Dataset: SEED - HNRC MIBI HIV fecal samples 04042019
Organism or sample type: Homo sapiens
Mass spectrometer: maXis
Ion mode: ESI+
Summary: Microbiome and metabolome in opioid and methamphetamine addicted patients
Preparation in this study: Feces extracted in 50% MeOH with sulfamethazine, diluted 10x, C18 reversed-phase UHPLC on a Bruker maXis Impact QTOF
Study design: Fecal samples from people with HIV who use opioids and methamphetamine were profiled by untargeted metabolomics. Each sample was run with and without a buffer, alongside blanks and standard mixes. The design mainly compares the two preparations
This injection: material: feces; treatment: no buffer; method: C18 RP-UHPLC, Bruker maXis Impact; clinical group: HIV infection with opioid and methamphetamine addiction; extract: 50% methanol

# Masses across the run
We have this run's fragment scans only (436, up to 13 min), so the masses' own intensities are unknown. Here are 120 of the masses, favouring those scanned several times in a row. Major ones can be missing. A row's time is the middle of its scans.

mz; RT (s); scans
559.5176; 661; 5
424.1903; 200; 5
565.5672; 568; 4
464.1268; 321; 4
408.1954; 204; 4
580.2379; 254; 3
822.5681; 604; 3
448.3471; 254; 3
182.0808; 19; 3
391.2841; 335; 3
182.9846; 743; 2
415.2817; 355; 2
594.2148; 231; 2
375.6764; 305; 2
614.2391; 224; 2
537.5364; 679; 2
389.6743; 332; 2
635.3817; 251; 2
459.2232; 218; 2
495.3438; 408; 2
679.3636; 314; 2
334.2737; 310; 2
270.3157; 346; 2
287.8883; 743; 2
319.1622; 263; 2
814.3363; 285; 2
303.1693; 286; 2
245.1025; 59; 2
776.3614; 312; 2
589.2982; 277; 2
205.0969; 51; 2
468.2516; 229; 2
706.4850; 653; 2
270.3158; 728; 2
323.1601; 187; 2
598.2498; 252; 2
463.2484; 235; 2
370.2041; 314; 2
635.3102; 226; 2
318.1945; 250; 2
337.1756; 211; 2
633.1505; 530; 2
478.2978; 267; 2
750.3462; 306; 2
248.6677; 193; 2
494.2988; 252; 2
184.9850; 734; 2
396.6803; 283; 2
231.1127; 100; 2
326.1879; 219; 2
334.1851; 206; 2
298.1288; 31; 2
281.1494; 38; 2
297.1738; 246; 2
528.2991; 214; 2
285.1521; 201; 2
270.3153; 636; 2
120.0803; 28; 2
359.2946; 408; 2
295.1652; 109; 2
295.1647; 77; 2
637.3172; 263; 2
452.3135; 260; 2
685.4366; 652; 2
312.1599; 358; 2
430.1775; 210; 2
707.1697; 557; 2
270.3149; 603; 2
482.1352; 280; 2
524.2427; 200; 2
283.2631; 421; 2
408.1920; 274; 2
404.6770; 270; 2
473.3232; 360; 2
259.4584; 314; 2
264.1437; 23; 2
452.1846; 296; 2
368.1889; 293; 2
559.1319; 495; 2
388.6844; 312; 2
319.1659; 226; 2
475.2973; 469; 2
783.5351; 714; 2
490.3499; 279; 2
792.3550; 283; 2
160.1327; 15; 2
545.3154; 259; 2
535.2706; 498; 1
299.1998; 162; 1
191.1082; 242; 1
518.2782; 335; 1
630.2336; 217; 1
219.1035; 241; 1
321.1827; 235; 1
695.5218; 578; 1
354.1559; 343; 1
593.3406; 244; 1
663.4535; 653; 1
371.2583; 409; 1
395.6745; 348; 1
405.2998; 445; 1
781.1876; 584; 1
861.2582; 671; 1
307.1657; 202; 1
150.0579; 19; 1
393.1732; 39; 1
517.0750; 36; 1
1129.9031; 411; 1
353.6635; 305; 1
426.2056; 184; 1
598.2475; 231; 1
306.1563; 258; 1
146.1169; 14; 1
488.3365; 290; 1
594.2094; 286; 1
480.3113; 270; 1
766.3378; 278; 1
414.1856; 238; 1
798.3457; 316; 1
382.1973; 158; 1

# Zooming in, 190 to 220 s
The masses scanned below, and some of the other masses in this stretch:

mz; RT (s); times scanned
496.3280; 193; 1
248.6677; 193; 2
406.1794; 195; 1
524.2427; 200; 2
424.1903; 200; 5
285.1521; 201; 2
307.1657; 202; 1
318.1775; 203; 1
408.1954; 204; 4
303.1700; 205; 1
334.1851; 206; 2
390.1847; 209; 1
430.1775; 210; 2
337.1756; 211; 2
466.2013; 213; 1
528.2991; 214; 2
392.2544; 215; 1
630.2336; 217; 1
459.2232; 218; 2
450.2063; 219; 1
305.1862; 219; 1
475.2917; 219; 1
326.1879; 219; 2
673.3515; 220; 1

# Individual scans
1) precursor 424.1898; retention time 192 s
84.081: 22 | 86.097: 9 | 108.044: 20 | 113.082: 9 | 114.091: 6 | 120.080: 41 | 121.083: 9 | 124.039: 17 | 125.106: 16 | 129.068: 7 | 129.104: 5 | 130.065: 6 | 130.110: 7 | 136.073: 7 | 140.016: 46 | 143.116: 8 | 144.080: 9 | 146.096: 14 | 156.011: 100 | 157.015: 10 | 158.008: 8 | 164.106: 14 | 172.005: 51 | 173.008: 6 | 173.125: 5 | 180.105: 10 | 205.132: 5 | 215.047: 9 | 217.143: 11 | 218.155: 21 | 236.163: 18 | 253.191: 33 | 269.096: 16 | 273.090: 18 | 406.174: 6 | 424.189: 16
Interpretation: Ion C20H30N3O5S+, likely [M+H]+ of C20H29N3O5S; structure open. (p = 0.88). Class: Benzene and substituted derivatives. A better scan would help confirm this.
Assigned peaks: 84.081: C5H10N+ | 86.097: C5H12N+ | 108.044: C6H6NO+ | 114.091: C6H12NO+ | 120.080: C8H10N+ | 124.039: C6H6NO2+ | 125.106: C7H13N2+ | 130.065: C9H8N+ | 140.016: C6H6NOS+ | 144.080: C10H10N+ | 146.096: C10H12N+ | 156.011: C6H6NO2S+ | 158.008: C5H4NO5+ | 164.106: C10H14NO+ | 172.005: C6H6NO3S+ | 180.105: C7H18NO2S+ | 215.047: C8H11N2O3S+ | 217.143: C11H21O4+ | 236.163: C14H22NO2+ | 253.191: C14H25N2O2+ | 273.090: C11H17N2O4S+ | 424.189: precursor
Structure candidates for C20H29N3O5S [M+H]+, most likely first: CC(O)(CO)CN(CC(O)C(N)Cc1ccccc1)S(=O)(=O)c1ccc(N)cc1 (in silico) (0.13) | not listed (0.87)

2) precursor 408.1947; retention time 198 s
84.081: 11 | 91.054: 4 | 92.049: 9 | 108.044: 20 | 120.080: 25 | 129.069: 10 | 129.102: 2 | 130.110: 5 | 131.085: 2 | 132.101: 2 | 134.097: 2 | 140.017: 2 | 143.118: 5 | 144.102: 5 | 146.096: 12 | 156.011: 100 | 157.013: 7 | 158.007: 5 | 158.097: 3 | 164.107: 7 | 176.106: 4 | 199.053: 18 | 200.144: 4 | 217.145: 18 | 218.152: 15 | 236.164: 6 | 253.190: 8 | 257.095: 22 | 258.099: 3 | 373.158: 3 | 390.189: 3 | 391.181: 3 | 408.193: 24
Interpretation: [M+H]+ of C20H29N3O4S; a weak lead is CC(C)(O)CN(CC(O)C(N)Cc1ccccc1)S(=O)(=O)c1ccc(N)cc1 or something close to it. (p = 0.51). Class: Benzene and substituted derivatives.
Assigned peaks: 84.081: C5H10N+ | 92.049: C6H6N+ | 108.044: C6H6NO+ | 120.080: C8H10N+ | 129.069: C10H9+ | 143.118: C7H15N2O+ | 144.102: C7H14NO2+ | 146.096: C10H12N+ | 156.011: C6H6NO2S+ | 164.107: C10H14NO+ | 176.106: C11H14NO+ | 200.144: C14H18N+ | 217.145: C14H19NO+• | 236.164: C14H22NO2+ | 253.190: C14H25N2O2+ | 257.095: C11H17N2O3S+ | 408.193: precursor
Structure candidates for C20H29N3O4S [M+H]+, most likely first: CC(C)(O)CN(CC(O)C(N)Cc1ccccc1)S(=O)(=O)c1ccc(N)cc1 (0.23) | CC(CO)CN(CC(O)C(N)Cc1ccccc1)S(=O)(=O)c1ccc(N)cc1 (in silico) (0.08) | not listed (0.69)

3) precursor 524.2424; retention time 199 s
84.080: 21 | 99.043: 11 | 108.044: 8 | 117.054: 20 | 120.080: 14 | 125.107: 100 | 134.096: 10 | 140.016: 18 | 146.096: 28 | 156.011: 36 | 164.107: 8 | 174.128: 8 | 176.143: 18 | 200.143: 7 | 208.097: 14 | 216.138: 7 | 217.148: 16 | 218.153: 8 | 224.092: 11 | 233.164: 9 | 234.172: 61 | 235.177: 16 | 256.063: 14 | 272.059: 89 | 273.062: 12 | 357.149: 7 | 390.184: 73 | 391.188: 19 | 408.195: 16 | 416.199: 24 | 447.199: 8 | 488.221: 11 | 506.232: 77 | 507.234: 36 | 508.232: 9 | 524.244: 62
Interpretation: Neutral losses: 2 H2O to 488.221. Fragments with one fitting formula: 174.128 C12H16N+, 164.107 C10H14NO+, 146.096 C10H12N+, 134.096 C9H12N+, 125.107 C7H13N2+, 120.080 C8H10N+, 117.054 C5H9O3+, 108.044 C6H6NO+, 84.080 C5H10N+. Often a marker: 84.080 (lysine or pipecolate immonium); isomers are possible. Candidate ion formulas, none certain: C25H38N3O7S+, score 0.46. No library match.

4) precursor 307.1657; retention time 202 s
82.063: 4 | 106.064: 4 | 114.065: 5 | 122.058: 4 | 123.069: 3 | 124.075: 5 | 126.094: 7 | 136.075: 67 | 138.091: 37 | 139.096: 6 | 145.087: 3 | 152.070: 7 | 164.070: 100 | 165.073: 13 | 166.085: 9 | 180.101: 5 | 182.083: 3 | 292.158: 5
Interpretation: Ion formula C16H23N2O4+; adduct and structure open. A better scan would help confirm this. (p = 0.95).
Assigned peaks: 124.075: C7H10NO+ | 136.075: C8H10NO+ | 138.091: C8H12NO+ | 152.070: C8H10NO2+ | 164.070: C9H10NO2+ | 166.085: C9H12NO2+ | 180.101: C10H14NO2+

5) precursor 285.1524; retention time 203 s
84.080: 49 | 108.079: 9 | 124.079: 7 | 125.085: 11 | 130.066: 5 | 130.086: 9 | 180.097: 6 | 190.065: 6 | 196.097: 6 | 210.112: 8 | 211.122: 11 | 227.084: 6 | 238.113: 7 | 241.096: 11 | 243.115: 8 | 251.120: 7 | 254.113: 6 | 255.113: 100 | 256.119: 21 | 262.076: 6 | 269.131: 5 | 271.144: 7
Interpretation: Fragments with one fitting formula: 130.086 C6H12NO2+, 84.080 C5H10N+. Often a marker: 84.080 (lysine or pipecolate immonium); isomers are possible. Formula: undetermined. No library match.

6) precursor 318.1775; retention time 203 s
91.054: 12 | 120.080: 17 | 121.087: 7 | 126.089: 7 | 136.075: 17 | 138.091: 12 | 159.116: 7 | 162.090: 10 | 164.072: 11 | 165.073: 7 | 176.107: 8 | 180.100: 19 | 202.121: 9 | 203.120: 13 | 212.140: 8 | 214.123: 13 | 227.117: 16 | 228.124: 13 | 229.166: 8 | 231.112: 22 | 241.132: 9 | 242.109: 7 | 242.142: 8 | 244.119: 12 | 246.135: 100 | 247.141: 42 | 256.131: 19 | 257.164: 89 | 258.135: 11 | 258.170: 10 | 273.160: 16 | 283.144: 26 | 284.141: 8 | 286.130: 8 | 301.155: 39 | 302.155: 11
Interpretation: Fragments with one fitting formula: 159.116 C12H15+, 138.091 C8H12NO+, 136.075 C8H10NO+, 91.054 C7H7+. Often a marker: 136.075 (tyrosine immonium); isomers are possible. Formula: undetermined. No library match.

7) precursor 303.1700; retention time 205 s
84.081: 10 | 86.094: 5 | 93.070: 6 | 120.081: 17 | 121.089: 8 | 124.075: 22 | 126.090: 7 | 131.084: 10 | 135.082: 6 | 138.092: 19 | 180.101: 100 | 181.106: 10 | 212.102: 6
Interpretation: Ion formula probably C17H23N2O3+. (p = 0.53).
Assigned peaks: 84.081: C5H10N+ | 93.070: C7H9+ | 120.081: C8H10N+ | 124.075: C7H10NO+ | 131.084: C10H11+ | 180.101: C10H14NO2+

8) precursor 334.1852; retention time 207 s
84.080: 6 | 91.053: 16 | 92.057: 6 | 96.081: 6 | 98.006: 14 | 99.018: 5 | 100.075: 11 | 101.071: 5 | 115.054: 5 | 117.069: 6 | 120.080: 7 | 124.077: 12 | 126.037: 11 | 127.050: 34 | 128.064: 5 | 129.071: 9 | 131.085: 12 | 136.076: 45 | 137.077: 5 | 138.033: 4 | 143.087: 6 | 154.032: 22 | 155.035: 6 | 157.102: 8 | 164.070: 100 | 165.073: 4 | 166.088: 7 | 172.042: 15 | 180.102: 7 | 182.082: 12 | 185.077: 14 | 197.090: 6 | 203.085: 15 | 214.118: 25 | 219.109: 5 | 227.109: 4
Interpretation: Fragments with one fitting formula: 136.076 C8H10NO+, 131.085 C10H11+, 120.080 C8H10N+, 117.069 C9H9+, 115.054 C9H7+, 99.018 C3H3N2O2+, 96.081 C6H10N+, 84.080 C5H10N+. Often a marker: 136.076 (tyrosine immonium); isomers are possible. Formula: undetermined. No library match.

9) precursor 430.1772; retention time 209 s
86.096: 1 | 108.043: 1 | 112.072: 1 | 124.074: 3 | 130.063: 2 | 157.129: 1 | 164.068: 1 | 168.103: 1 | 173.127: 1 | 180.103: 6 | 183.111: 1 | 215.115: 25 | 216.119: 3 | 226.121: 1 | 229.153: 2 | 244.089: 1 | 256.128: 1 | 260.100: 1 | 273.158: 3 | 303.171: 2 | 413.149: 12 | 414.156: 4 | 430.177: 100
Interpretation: Tentatively CC(C)(O)CN(CC(O)C(N)Cc1ccccc1)S(=O)(=O)c1ccc(N)cc1 (C20H29N3O4S, [M+Na]+). (p = 0.57). Class: Benzene and substituted derivatives. Another ion of the same compound would help confirm this.
Assigned peaks: 86.096: C5H12N+ | 112.072: C4H11NNaO+ | 124.074: C5H11NNaO+ | 173.127: C8H17N2O2+ | 183.111: C9H15N2O2+ | 215.115: C11H16N2NaO+ | 229.153: C11H21N2O3+ | 244.089: C13H14N3S+ | 256.128: C11H18N3O4+ | 260.100: C11H15N3NaO3+ | 273.158: C16H21N2O2+ | 303.171: C14H27N2O3S+ | 413.149: C20H26N2NaO4S+ (NH3 lost) | 414.156: C20H27N2NaO4S+• | 430.177: precursor

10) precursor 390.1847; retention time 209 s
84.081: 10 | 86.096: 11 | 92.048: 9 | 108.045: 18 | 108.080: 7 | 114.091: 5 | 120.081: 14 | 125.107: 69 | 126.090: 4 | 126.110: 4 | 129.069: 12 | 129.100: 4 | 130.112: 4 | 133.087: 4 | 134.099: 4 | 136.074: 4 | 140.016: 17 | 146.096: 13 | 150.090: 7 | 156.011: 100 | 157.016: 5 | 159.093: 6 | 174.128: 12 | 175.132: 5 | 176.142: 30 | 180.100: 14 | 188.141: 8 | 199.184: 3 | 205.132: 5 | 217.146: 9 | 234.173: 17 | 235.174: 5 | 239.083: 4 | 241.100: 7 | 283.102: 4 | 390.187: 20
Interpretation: Ion C20H28N3O3S+, likely [M+H]+ of C20H27N3O3S; structure open. (p = 0.76). Class: Benzene and substituted derivatives.
Assigned peaks: 84.081: C5H10N+ | 86.096: C5H12N+ | 92.048: C6H6N+ | 108.045: C6H6NO+ | 108.080: C7H10N+ | 114.091: C6H12NO+ | 120.081: C8H10N+ | 125.107: C7H13N2+ | 126.090: C7H12NO+ | 129.069: C10H9+ | 140.016: C6H6NOS+ | 146.096: C10H12N+ | 150.090: C9H12NO+ | 156.011: C6H6NO2S+ | 176.142: C12H18N+ | 390.187: precursor
Structure candidates for C20H27N3O3S [M+H]+, most likely first: CC(C)CN(CC(=O)C(N)Cc1ccccc1)S(=O)(=O)c1ccc(N)cc1 (in silico) (0.13) | not listed (0.87)

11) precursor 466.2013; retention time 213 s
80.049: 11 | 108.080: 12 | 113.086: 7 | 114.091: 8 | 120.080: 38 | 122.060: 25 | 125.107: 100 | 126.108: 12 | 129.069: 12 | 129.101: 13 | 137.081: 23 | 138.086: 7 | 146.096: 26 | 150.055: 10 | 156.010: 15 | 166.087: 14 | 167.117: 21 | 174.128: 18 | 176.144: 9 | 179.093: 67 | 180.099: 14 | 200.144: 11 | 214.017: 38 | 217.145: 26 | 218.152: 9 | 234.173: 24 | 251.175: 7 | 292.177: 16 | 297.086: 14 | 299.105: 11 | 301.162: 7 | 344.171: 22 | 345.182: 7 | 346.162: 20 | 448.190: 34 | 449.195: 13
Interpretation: Neutral losses: H2O to 448.190. Fragments with one fitting formula: 167.117 C9H15N2O+, 146.096 C10H12N+, 129.069 C10H9+, 125.107 C7H13N2+, 122.060 C7H8NO+, 120.080 C8H10N+, 114.091 C6H12NO+, 108.080 C7H10N+, 80.049 C5H6N+. Often a marker: 120.080 (phenylalanine immonium); isomers are possible. Formula: undetermined. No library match.

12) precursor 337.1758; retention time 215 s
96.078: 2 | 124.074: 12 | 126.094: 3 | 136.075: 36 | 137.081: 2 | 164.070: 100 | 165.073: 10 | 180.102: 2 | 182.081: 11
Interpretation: Ion formula probably C17H25N2O5+. (p = 0.54).
Assigned peaks: 136.075: C8H10NO+ | 164.070: C9H10NO2+ | 182.081: C9H12NO3+

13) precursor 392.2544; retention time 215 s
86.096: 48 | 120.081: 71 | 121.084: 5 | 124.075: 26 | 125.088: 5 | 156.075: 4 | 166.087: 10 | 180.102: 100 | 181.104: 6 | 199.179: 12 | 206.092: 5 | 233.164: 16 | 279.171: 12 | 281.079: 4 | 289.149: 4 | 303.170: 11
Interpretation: [M+H]+ of C21H33N3O4; a weak lead is Leu-Ile-Phe, CCC(C)C(NC(=O)C(N)CC(C)C)C(=O)NC(Cc1ccccc1)C(=O)O or something close to it. (p = 0.51).
Assigned peaks: 86.096: C5H12N+ | 120.081: C8H10N+ | 124.075: C7H10NO+ | 180.102: C10H14NO2+ | 199.179: C11H23N2O+ | 206.092: C10H12N3O2+ | 233.164: C14H21N2O+ | 279.171: C18H21N3+• | 303.170: C17H23N2O3+ (C4H11NO lost)

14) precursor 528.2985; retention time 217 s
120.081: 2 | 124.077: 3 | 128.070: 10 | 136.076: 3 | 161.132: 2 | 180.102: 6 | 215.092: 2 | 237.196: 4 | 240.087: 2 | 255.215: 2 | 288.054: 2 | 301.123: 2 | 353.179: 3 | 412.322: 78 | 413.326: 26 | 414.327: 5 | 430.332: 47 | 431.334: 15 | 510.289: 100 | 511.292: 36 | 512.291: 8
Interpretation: Ion C27H46NO7S+, likely [M+H]+ of C27H45NO7S; structure open.

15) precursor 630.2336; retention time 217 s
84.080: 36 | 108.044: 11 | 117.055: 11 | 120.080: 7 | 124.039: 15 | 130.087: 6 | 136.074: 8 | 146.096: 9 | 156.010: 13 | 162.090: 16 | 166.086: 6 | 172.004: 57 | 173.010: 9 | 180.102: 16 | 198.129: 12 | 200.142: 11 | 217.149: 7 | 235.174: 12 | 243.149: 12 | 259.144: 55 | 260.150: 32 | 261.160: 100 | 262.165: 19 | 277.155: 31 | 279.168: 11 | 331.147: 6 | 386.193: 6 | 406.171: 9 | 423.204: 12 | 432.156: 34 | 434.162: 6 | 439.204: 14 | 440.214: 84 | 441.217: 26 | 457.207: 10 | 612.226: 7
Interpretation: Fragments with one fitting formula: 166.086 C9H12NO2+, 146.096 C10H12N+, 124.039 C6H6NO2+, 108.044 C6H6NO+. Formula: undetermined. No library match.

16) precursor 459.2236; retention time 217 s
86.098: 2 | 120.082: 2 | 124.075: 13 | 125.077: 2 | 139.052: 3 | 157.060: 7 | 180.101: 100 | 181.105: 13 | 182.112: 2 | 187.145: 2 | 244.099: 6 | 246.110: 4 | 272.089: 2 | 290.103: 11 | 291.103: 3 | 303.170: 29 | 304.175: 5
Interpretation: Fragments with one fitting formula: 157.060 C6H9N2O3+, 124.075 C7H10NO+. Formula: undetermined. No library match.

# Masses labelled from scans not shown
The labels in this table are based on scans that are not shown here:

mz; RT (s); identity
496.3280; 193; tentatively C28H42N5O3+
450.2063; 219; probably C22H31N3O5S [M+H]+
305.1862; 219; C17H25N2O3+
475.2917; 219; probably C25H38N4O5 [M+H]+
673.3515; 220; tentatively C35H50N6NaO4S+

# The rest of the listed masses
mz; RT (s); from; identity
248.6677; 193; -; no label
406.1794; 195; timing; probably [M+H-H2O]+ of the molecule that gives 424.1903 (C20H29N3O5S)
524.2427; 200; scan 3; no label
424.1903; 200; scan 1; probably C20H29N3O5S [M+H]+
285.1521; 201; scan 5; no label
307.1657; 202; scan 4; probably C16H23N2O4+
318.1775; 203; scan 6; no label
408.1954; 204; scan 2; tentatively CC(C)(O)CN(CC(O)C(N)Cc1ccccc1)S(=O)(=O)c1ccc(N)cc1 or an isomer, C20H29N3O4S [M+H]+
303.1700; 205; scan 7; tentatively C17H23N2O3+
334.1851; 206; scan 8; no label
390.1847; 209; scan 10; probably C20H27N3O3S [M+H]+
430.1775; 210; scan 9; tentatively CC(C)(O)CN(CC(O)C(N)Cc1ccccc1)S(=O)(=O)c1ccc(N)cc1, C20H29N3O4S [M+Na]+
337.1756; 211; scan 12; tentatively C17H25N2O5+
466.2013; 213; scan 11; no label
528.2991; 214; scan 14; probably C27H45NO7S [M+H]+
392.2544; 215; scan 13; tentatively Leu-Ile-Phe or an isomer, C21H33N3O4 [M+H]+
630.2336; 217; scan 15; no label
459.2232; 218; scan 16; no label
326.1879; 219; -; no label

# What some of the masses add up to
- At 200 s, 2 masses probably come from one molecule, C20H29N3O5S: 424.1903 [M+H]+ and 406.1794 [M+H-H2O]+.